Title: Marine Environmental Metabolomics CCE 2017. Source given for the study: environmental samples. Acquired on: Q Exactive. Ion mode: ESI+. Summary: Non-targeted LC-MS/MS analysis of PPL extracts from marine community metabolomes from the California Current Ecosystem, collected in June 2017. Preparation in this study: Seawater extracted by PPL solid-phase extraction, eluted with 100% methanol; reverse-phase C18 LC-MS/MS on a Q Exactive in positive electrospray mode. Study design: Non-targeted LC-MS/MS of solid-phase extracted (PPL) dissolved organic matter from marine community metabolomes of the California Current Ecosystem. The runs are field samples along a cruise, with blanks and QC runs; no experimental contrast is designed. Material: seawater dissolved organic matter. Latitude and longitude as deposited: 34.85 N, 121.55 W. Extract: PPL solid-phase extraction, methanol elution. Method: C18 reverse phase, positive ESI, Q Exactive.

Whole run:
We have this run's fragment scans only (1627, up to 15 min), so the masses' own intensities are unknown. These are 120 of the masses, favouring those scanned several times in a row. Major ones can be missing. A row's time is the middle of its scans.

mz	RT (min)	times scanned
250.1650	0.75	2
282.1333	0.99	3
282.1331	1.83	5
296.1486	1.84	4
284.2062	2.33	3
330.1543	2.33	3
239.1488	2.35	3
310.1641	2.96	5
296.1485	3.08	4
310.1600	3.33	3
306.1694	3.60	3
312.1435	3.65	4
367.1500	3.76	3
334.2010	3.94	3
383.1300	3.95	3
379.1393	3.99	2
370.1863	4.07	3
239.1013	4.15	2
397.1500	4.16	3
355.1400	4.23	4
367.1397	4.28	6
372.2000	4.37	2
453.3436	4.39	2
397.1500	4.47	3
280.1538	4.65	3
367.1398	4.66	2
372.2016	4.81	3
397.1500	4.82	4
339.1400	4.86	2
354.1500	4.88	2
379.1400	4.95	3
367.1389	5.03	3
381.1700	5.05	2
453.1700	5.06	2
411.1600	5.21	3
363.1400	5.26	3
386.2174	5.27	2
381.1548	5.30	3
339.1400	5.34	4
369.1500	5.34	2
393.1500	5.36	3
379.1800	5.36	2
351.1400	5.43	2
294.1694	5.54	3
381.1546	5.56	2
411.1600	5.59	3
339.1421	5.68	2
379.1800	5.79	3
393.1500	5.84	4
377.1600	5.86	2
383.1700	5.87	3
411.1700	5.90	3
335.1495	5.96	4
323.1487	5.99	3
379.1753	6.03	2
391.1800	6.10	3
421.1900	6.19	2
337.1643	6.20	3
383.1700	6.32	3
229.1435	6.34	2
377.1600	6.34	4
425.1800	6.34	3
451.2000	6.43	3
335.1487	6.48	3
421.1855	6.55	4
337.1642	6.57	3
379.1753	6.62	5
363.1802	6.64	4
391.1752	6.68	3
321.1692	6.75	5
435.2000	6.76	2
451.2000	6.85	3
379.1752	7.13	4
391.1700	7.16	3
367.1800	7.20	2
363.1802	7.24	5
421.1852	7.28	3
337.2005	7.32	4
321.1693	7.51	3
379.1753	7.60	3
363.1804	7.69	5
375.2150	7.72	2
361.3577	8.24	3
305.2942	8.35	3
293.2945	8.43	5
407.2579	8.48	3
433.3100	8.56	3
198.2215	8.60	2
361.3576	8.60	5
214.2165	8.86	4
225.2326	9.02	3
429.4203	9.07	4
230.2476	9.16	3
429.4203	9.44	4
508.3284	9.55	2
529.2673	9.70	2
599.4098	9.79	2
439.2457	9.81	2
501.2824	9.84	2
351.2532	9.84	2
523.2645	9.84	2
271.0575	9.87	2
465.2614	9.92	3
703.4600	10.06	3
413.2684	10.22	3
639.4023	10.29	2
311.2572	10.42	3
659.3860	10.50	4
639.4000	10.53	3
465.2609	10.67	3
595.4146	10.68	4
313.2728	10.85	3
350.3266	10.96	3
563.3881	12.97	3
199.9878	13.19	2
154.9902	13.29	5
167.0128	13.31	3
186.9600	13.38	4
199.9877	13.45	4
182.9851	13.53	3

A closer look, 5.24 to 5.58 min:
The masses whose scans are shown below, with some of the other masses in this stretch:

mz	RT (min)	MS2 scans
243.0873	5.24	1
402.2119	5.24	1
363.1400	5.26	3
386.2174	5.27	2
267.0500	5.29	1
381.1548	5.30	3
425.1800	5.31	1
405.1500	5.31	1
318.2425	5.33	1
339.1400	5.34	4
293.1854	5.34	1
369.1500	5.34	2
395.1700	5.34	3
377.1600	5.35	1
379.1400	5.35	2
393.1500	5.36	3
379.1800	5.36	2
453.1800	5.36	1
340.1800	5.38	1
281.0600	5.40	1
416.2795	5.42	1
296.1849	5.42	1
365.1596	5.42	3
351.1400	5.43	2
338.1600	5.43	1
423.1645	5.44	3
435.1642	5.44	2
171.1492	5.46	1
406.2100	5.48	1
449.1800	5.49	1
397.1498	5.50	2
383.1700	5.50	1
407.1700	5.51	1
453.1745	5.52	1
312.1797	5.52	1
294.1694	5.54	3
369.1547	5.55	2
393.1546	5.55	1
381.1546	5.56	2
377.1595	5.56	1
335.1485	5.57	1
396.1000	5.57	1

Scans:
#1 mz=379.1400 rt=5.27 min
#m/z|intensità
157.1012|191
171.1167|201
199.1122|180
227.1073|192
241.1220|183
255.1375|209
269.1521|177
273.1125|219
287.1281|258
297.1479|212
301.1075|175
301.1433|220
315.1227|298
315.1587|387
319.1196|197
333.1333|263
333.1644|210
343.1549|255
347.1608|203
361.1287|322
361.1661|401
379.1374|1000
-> Ion formula C19H23O8+; adduct and structure open. Confidence 0.98.
Peaks:
- 157.1012 = C12H13+
- 171.1167 = C13H15+
- 199.1122 = C14H15O+
- 227.1073 = C15H15O2+
- 241.1220 = C16H17O2+
- 255.1375 = C17H19O2+
- 273.1125 = C16H17O4+
- 287.1281 = C17H19O4+
- 301.1075 = C17H17O5+
- 301.1433 = C18H21O4+
- 315.1227 = C18H19O5+
- 333.1333 = C18H21O6+
- 361.1287 = C19H21O7+
- 379.1374 = precursor

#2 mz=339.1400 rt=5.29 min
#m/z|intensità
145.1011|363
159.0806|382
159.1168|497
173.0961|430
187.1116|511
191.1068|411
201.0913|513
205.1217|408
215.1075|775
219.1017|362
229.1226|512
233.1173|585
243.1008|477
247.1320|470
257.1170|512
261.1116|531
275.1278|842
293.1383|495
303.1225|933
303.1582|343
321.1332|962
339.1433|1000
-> Probably not a sample metabolite as such: calcium adduct ion, CaC17H28O2Cl+. Confidence 0.53.

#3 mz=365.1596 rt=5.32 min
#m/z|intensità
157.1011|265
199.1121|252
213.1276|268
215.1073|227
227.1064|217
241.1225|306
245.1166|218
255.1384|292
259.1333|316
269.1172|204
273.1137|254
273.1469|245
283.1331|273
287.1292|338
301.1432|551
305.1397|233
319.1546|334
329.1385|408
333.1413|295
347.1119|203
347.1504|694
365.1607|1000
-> C19H25O7+; most likely C19H24O7 as [M+H]+. No structure assigned. Confidence 0.96.
Peaks:
- 157.1011 = C12H13+
- 199.1121 = C14H15O+
- 213.1276 = C15H17O+
- 215.1073 = C14H15O2+
- 227.1064 = C15H15O2+
- 241.1225 = C16H17O2+
- 245.1166 = C15H17O3+
- 255.1384 = C17H19O2+
- 259.1333 = C16H19O3+
- 269.1172 = C17H17O3+
- 283.1331 = C18H19O3+
- 301.1432 = C18H21O4+
- 319.1546 = C18H23O5+
- 329.1385 = C19H21O5+
- 365.1607 = precursor

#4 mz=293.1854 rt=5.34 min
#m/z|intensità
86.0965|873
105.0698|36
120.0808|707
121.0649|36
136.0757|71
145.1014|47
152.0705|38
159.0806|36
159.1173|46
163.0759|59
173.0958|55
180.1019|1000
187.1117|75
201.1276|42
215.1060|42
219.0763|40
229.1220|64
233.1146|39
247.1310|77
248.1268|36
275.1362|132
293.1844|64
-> [M+H]+ of C16H24N2O3; a weak lead is COC(=O)C(Cc1ccccc1)NC(=O)C(N)CC(C)C or something close to it. Confidence 0.52. Likely class: Carboxylic acids and derivatives.
Peaks:
- 86.0965 = C5H12N+
- 120.0808 = C8H10N+
- 136.0757 = C8H10NO+
- 159.1173 = C12H15+
- 163.0759 = C10H11O2+
- 173.0958 = C12H13O+
- 180.1019 = C10H14NO2+
- 187.1117 = C13H15O+
- 201.1276 = C14H17O+
- 215.1060 = C14H15O2+
- 229.1220 = C15H17O2+
- 293.1844 = precursor
Ranked candidates for C16H24N2O3 [M+H]+:
- 0.39 COC(=O)C(Cc1ccccc1)NC(=O)C(N)CC(C)C
- 0.61 other

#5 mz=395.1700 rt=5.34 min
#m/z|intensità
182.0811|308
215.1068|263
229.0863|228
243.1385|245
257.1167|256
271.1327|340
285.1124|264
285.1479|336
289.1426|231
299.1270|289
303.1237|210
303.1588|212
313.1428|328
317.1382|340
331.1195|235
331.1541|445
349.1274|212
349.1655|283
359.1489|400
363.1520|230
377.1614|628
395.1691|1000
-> C20H27O8+; most likely C20H26O8 as [M+H]+. No structure assigned. Confidence 0.95.
Peaks:
- 215.1068 = C14H15O2+
- 229.0863 = C14H13O3+
- 243.1385 = C16H19O2+
- 257.1167 = C16H17O3+
- 271.1327 = C17H19O3+
- 285.1124 = C17H17O4+
- 285.1479 = C18H21O3+
- 289.1426 = C17H21O4+
- 299.1270 = C18H19O4+
- 303.1237 = C17H19O5+
- 303.1588 = C18H23O4+
- 313.1428 = C19H21O4+
- 317.1382 = C18H21O5+
- 331.1541 = C19H23O5+
- 349.1274 = C18H21O7+
- 349.1655 = C19H25O6+
- 359.1489 = C20H23O6+
- 395.1691 = precursor

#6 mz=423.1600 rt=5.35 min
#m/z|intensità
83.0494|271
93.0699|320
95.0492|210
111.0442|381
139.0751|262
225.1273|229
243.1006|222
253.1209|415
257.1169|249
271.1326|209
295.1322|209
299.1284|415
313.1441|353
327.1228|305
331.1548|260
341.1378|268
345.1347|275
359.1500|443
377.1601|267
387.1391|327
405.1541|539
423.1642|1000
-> Likely metal adduct ion. Confidence 0.60.

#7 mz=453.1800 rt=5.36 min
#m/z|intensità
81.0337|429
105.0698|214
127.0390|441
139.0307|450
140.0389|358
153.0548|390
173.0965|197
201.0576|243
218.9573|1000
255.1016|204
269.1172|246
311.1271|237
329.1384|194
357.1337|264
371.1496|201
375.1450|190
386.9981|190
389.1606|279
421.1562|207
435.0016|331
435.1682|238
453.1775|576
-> Probably not a sample metabolite as such: calcium adduct ion, CaC18H36NO7Cl+. Confidence 0.52.

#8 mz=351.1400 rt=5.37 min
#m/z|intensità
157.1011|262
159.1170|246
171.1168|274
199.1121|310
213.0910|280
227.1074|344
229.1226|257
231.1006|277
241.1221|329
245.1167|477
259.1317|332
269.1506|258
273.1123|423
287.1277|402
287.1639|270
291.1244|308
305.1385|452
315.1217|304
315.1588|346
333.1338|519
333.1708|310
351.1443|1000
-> Probably not a sample metabolite as such: calcium adduct ion, CaC18H28O2Cl+. Confidence 0.52.

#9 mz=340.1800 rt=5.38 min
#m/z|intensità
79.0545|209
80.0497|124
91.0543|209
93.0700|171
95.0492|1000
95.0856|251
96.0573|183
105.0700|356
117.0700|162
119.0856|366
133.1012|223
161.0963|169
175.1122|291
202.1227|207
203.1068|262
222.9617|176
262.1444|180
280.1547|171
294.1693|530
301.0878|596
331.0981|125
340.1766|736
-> By mass alone: 133.1012 C10H13+, 119.0856 C9H11+, 117.0700 C9H9+, 105.0700 C8H9+, 95.0856 C7H11+, 95.0492 C6H7O+, 93.0700 C7H9+, 91.0543 C7H7+, 80.0497 C5H6N+, 79.0545 C6H7+. Possible markers: 91.0543 (benzyl or tropylium).

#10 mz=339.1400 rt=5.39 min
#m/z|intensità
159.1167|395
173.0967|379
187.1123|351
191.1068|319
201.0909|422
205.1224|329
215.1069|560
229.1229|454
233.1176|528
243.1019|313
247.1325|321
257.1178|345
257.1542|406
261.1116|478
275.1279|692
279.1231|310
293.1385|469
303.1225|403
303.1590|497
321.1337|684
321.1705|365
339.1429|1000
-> Probably not a sample metabolite as such: calcium adduct ion, CaC17H28O2Cl+. Confidence 0.53.

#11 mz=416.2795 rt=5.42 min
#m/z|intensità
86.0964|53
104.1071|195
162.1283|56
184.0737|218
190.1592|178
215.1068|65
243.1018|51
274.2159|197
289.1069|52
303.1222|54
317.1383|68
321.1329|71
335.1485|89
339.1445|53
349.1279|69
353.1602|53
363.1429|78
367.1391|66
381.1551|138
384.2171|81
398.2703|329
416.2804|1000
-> Candidate ion formulas, none certain: C25H38NO4+, score 0.92. Top candidate: [M+H]+ of C25H37NO4. If C25H38NO4+: peaks explained: 398.2703 C25H36NO3+, 274.2159 C18H28NO+, 243.1018 C15H15O3+, 215.1068 C14H15O2+, 190.1592 C13H20N+, 162.1283 C11H16N+, 104.1071 C5H14NO+, 86.0964 C5H12N+. Neutral losses: H2O to 398.2703.

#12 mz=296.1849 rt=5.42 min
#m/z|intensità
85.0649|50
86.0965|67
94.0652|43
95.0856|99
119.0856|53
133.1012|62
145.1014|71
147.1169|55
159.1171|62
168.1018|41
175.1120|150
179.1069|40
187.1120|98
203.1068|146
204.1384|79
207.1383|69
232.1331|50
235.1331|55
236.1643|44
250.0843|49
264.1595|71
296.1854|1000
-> Best ion formula, uncertain: C16H26NO4+. This scan alone may not settle the call. Confidence 0.63.
Peaks:
- 85.0649 = C5H9O+
- 86.0965 = C5H12N+
- 94.0652 = C6H8N+
- 95.0856 = C7H11+
- 119.0856 = C9H11+
- 133.1012 = C10H13+
- 147.1169 = C11H15+
- 159.1171 = C12H15+
- 168.1018 = C9H14NO2+
- 175.1120 = C12H15O+
- 179.1069 = C11H15O2+
- 187.1120 = C13H15O+
- 203.1068 = C13H15O2+
- 204.1384 = C13H18NO+
- 207.1383 = C13H19O2+
- 232.1331 = C14H18NO2+
- 235.1331 = C14H19O3+
- 236.1643 = C14H22NO2+
- 264.1595 = C15H22NO3+
- 296.1854 = precursor

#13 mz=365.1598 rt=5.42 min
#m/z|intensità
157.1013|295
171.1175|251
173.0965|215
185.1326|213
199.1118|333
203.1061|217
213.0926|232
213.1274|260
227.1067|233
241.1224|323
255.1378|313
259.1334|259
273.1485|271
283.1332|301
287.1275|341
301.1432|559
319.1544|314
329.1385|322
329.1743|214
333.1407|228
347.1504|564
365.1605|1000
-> C19H25O7+; most likely C19H24O7 as [M+H]+. No structure assigned. Confidence 0.87.
Peaks:
- 157.1013 = C12H13+
- 171.1175 = C13H15+
- 173.0965 = C12H13O+
- 185.1326 = C14H17+
- 199.1118 = C14H15O+
- 203.1061 = C13H15O2+
- 213.1274 = C15H17O+
- 227.1067 = C15H15O2+
- 241.1224 = C16H17O2+
- 255.1378 = C17H19O2+
- 259.1334 = C16H19O3+
- 273.1485 = C17H21O3+
- 283.1332 = C18H19O3+
- 287.1275 = C17H19O4+
- 301.1432 = C18H21O4+
- 319.1544 = C18H23O5+
- 329.1385 = C19H21O5+
- 365.1605 = precursor

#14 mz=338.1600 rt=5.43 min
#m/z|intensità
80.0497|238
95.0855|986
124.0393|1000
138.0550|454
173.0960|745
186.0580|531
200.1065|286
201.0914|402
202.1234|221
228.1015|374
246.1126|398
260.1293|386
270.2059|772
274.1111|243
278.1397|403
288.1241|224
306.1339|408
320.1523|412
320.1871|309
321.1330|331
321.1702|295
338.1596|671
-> C17H24NO6+; most likely C17H23NO6 as [M+H]+. No structure assigned. Confidence 0.85.
Peaks:
- 80.0497 = C5H6N+
- 95.0855 = C7H11+
- 124.0393 = C6H6NO2+
- 138.0550 = C7H8NO2+
- 173.0960 = C12H13O+
- 200.1065 = C13H14NO+
- 201.0914 = C13H13O2+
- 202.1234 = C13H16NO+
- 228.1015 = C14H14NO2+
- 246.1126 = C14H16NO3+
- 278.1397 = C15H20NO4+
- 288.1241 = C16H18NO4+
- 306.1339 = C16H20NO5+
- 321.1330 = C17H21O6+
- 338.1596 = precursor

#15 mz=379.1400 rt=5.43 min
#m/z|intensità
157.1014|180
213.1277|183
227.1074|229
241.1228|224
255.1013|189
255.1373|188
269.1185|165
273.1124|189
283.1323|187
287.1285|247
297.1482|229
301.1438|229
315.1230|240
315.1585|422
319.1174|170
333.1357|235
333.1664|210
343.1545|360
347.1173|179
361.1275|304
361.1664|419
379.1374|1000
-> Best ion formula, uncertain: C19H23O8+. Confidence 0.81.
Peaks:
- 157.1014 = C12H13+
- 213.1277 = C15H17O+
- 227.1074 = C15H15O2+
- 241.1228 = C16H17O2+
- 255.1013 = C16H15O3+
- 255.1373 = C17H19O2+
- 273.1124 = C16H17O4+
- 283.1323 = C18H19O3+
- 287.1285 = C17H19O4+
- 301.1438 = C18H21O4+
- 315.1230 = C18H19O5+
- 319.1174 = C17H19O6+
- 361.1275 = C19H21O7+
- 379.1374 = precursor

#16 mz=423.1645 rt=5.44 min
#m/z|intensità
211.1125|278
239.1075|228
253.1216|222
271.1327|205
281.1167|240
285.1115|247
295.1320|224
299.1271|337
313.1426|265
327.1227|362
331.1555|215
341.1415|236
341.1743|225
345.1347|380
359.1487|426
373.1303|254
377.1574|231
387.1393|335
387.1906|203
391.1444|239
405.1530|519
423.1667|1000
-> C21H27O9+; most likely C21H26O9 as [M+H]+. No structure assigned. Confidence 0.83.
Peaks:
- 211.1125 = C15H15O+
- 239.1075 = C16H15O2+
- 253.1216 = C17H17O2+
- 271.1327 = C17H19O3+
- 281.1167 = C18H17O3+
- 285.1115 = C17H17O4+
- 295.1320 = C19H19O3+
- 299.1271 = C18H19O4+
- 313.1426 = C19H21O4+
- 327.1227 = C19H19O5+
- 359.1487 = C20H23O6+
- 423.1667 = precursor

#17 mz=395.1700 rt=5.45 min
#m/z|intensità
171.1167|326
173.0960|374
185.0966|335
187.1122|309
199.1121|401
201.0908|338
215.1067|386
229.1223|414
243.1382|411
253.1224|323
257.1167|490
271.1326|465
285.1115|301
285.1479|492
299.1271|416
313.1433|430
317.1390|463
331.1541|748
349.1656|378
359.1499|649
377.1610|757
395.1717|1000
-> C20H27O8+; most likely C20H26O8 as [M+H]+. No structure assigned. Confidence 0.95. Likely class: Prenol lipids.
Peaks:
- 171.1167 = C13H15+
- 173.0960 = C12H13O+
- 185.0966 = C13H13O+
- 187.1122 = C13H15O+
- 199.1121 = C14H15O+
- 201.0908 = C13H13O2+
- 215.1067 = C14H15O2+
- 229.1223 = C15H17O2+
- 243.1382 = C16H19O2+
- 253.1224 = C17H17O2+
- 257.1167 = C16H17O3+
- 271.1326 = C17H19O3+
- 285.1115 = C17H17O4+
- 285.1479 = C18H21O3+
- 299.1271 = C18H19O4+
- 313.1433 = C19H21O4+
- 317.1390 = C18H21O5+
- 331.1541 = C19H23O5+
- 349.1656 = C19H25O6+
- 359.1499 = C20H23O6+
- 395.1717 = precursor

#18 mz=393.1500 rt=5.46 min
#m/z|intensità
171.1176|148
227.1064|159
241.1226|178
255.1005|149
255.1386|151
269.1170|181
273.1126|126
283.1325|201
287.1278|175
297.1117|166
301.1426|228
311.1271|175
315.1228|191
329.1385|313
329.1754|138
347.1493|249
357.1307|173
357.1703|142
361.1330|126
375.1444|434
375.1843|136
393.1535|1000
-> Probably not a sample metabolite as such: calcium adduct ion, CaC15H31NO6S+. Confidence 0.52.

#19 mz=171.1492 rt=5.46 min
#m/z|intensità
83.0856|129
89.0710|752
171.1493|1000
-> C9H19N2O+; most likely C9H18N2O as [M+H]+. No structure assigned. Confidence 0.96.
Peaks:
- 83.0856 = C6H11+
- 89.0710 = C3H9N2O+
- 171.1493 = precursor
Ranked candidates for C9H18N2O [M+H]+:
- 0.29 1-Cyclohexyl-3-ethylurea, CCNC(=O)NC1CCCCC1
- 0.04 3-Cyclohexyl-1,1-dimethylurea, CN(C)C(=O)NC1CCCCC1
- 0.67 other

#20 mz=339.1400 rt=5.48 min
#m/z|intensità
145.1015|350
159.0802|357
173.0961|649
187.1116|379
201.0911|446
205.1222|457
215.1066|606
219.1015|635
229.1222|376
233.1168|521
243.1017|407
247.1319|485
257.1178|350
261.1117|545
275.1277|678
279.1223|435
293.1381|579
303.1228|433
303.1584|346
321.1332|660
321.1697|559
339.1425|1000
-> Probably not a sample metabolite as such: calcium adduct ion, CaC17H28O2Cl+. Confidence 0.50.

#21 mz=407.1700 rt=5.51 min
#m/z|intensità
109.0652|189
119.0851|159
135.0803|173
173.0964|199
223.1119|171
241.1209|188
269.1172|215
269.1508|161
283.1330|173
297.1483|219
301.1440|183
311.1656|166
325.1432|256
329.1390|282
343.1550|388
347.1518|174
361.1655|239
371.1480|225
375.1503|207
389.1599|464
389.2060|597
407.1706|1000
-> C21H27O8+; most likely C21H26O8 as [M+H]+. No structure assigned. Confidence 0.82.
Peaks:
- 109.0652 = C7H9O+
- 119.0851 = C9H11+
- 135.0803 = C9H11O+
- 173.0964 = C12H13O+
- 223.1119 = C16H15O+
- 269.1172 = C17H17O3+
- 283.1330 = C18H19O3+
- 297.1483 = C19H21O3+
- 301.1440 = C18H21O4+
- 325.1432 = C20H21O4+
- 329.1390 = C19H21O5+
- 343.1550 = C20H23O5+
- 361.1655 = C20H25O6+
- 371.1480 = C21H23O6+
- 389.1599 = C21H25O7+
- 407.1706 = precursor

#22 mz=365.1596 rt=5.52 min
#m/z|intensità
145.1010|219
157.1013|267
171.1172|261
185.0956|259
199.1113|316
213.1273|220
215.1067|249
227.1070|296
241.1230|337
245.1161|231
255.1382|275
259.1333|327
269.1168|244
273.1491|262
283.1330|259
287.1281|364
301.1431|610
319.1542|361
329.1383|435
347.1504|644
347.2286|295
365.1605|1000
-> C19H25O7+; most likely C19H24O7 as [M+H]+. No structure assigned. Confidence 0.94.
Peaks:
- 157.1013 = C12H13+
- 171.1172 = C13H15+
- 185.0956 = C13H13O+
- 199.1113 = C14H15O+
- 213.1273 = C15H17O+
- 215.1067 = C14H15O2+
- 227.1070 = C15H15O2+
- 241.1230 = C16H17O2+
- 255.1382 = C17H19O2+
- 259.1333 = C16H19O3+
- 269.1168 = C17H17O3+
- 273.1491 = C17H21O3+
- 283.1330 = C18H19O3+
- 287.1281 = C17H19O4+
- 301.1431 = C18H21O4+
- 319.1542 = C18H23O5+
- 329.1383 = C19H21O5+
- 365.1605 = precursor

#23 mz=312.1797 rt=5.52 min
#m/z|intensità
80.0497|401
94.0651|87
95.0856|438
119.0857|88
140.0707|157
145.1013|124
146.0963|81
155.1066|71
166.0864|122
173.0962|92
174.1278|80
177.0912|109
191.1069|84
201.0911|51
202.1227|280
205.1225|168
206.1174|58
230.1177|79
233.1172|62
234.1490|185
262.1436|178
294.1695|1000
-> Best ion formula, uncertain: C16H26NO5+. Another ion of the same compound would help confirm this. Confidence 0.58.
Peaks:
- 80.0497 = C5H6N+
- 94.0651 = C6H8N+
- 95.0856 = C7H11+
- 119.0857 = C9H11+
- 140.0707 = C7H10NO2+
- 146.0963 = C10H12N+
- 155.1066 = C9H15O2+
- 166.0864 = C9H12NO2+
- 174.1278 = C12H16N+
- 177.0912 = C11H13O2+
- 191.1069 = C12H15O2+
- 201.0911 = C13H13O2+
- 202.1227 = C13H16NO+
- 205.1225 = C13H17O2+
- 206.1174 = C12H16NO2+
- 230.1177 = C14H16NO2+
- 233.1172 = C14H17O3+
- 234.1490 = C14H20NO2+
- 262.1436 = C15H20NO3+
- 294.1695 = C16H24NO4+

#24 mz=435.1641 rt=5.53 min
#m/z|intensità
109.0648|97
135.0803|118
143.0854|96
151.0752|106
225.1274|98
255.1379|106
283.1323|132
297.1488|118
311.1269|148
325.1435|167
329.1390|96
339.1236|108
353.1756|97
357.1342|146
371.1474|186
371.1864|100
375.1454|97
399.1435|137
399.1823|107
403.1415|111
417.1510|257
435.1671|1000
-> Best ion formula, uncertain: C22H27O9+. This scan alone may not settle the call. Confidence 0.81.
Peaks:
- 109.0648 = C7H9O+
- 135.0803 = C9H11O+
- 143.0854 = C11H11+
- 151.0752 = C9H11O2+
- 225.1274 = C16H17O+
- 255.1379 = C17H19O2+
- 283.1323 = C18H19O3+
- 297.1488 = C19H21O3+
- 311.1269 = C19H19O4+
- 325.1435 = C20H21O4+
- 329.1390 = C19H21O5+
- 339.1236 = C20H19O5+
- 357.1342 = C20H21O6+
- 375.1454 = C20H23O7+
- 399.1435 = C22H23O7+
- 435.1671 = precursor

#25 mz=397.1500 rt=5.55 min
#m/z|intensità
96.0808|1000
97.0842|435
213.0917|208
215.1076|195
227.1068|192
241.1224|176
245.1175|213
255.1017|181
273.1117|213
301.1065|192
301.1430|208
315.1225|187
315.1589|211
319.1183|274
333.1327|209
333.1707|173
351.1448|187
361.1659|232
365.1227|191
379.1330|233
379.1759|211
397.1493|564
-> C19H25O9+; most likely C19H24O9 as [M+H]+. No structure assigned. Confidence 0.92.
Peaks:
- 213.0917 = C14H13O2+
- 215.1076 = C14H15O2+
- 227.1068 = C15H15O2+
- 241.1224 = C16H17O2+
- 245.1175 = C15H17O3+
- 255.1017 = C16H15O3+
- 273.1117 = C16H17O4+
- 301.1065 = C17H17O5+
- 301.1430 = C18H21O4+
- 315.1225 = C18H19O5+
- 319.1183 = C17H19O6+
- 333.1327 = C18H21O6+
- 351.1448 = C18H23O7+
- 365.1227 = C18H21O8+
- 397.1493 = precursor

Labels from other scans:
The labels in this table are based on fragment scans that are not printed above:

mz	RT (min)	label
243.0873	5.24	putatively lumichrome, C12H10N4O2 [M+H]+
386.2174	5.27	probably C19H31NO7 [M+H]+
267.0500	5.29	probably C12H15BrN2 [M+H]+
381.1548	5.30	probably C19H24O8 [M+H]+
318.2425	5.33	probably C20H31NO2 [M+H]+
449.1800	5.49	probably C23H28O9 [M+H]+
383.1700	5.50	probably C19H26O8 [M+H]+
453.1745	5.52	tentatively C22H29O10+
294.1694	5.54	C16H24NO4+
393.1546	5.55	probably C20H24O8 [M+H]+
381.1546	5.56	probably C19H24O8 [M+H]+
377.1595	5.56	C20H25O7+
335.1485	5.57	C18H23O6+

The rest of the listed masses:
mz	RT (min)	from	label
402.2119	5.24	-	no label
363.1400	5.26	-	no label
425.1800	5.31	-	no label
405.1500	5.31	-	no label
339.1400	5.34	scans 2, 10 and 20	probably a calcium adduct ion
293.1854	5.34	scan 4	tentatively COC(=O)C(Cc1ccccc1)NC(=O)C(N)CC(C)C or an isomer, C16H24N2O3 [M+H]+
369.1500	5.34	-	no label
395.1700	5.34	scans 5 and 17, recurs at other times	probably C20H26O8 [M+H]+ (perhaps background, or a peak's tail)
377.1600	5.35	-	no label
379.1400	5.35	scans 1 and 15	C19H23O8+
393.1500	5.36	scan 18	probably a calcium adduct ion
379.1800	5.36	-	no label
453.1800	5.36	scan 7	probably a calcium adduct ion
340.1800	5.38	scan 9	no label
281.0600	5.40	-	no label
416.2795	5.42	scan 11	no label
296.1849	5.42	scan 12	tentatively C16H26NO4+
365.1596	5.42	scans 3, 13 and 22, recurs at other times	probably C19H24O7 [M+H]+ (perhaps background, or a peak's tail)
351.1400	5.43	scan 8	probably a calcium adduct ion
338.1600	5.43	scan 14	probably C17H23NO6 [M+H]+
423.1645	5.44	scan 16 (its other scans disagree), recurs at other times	probably C21H26O9 [M+H]+ (perhaps background, or a peak's tail)
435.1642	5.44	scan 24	tentatively C22H27O9+
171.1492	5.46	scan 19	probably C9H18N2O [M+H]+
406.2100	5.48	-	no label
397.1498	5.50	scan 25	probably C19H24O9 [M+H]+
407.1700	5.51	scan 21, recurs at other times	probably C21H26O8 [M+H]+ (perhaps background, or a peak's tail)
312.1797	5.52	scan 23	tentatively C16H26NO5+
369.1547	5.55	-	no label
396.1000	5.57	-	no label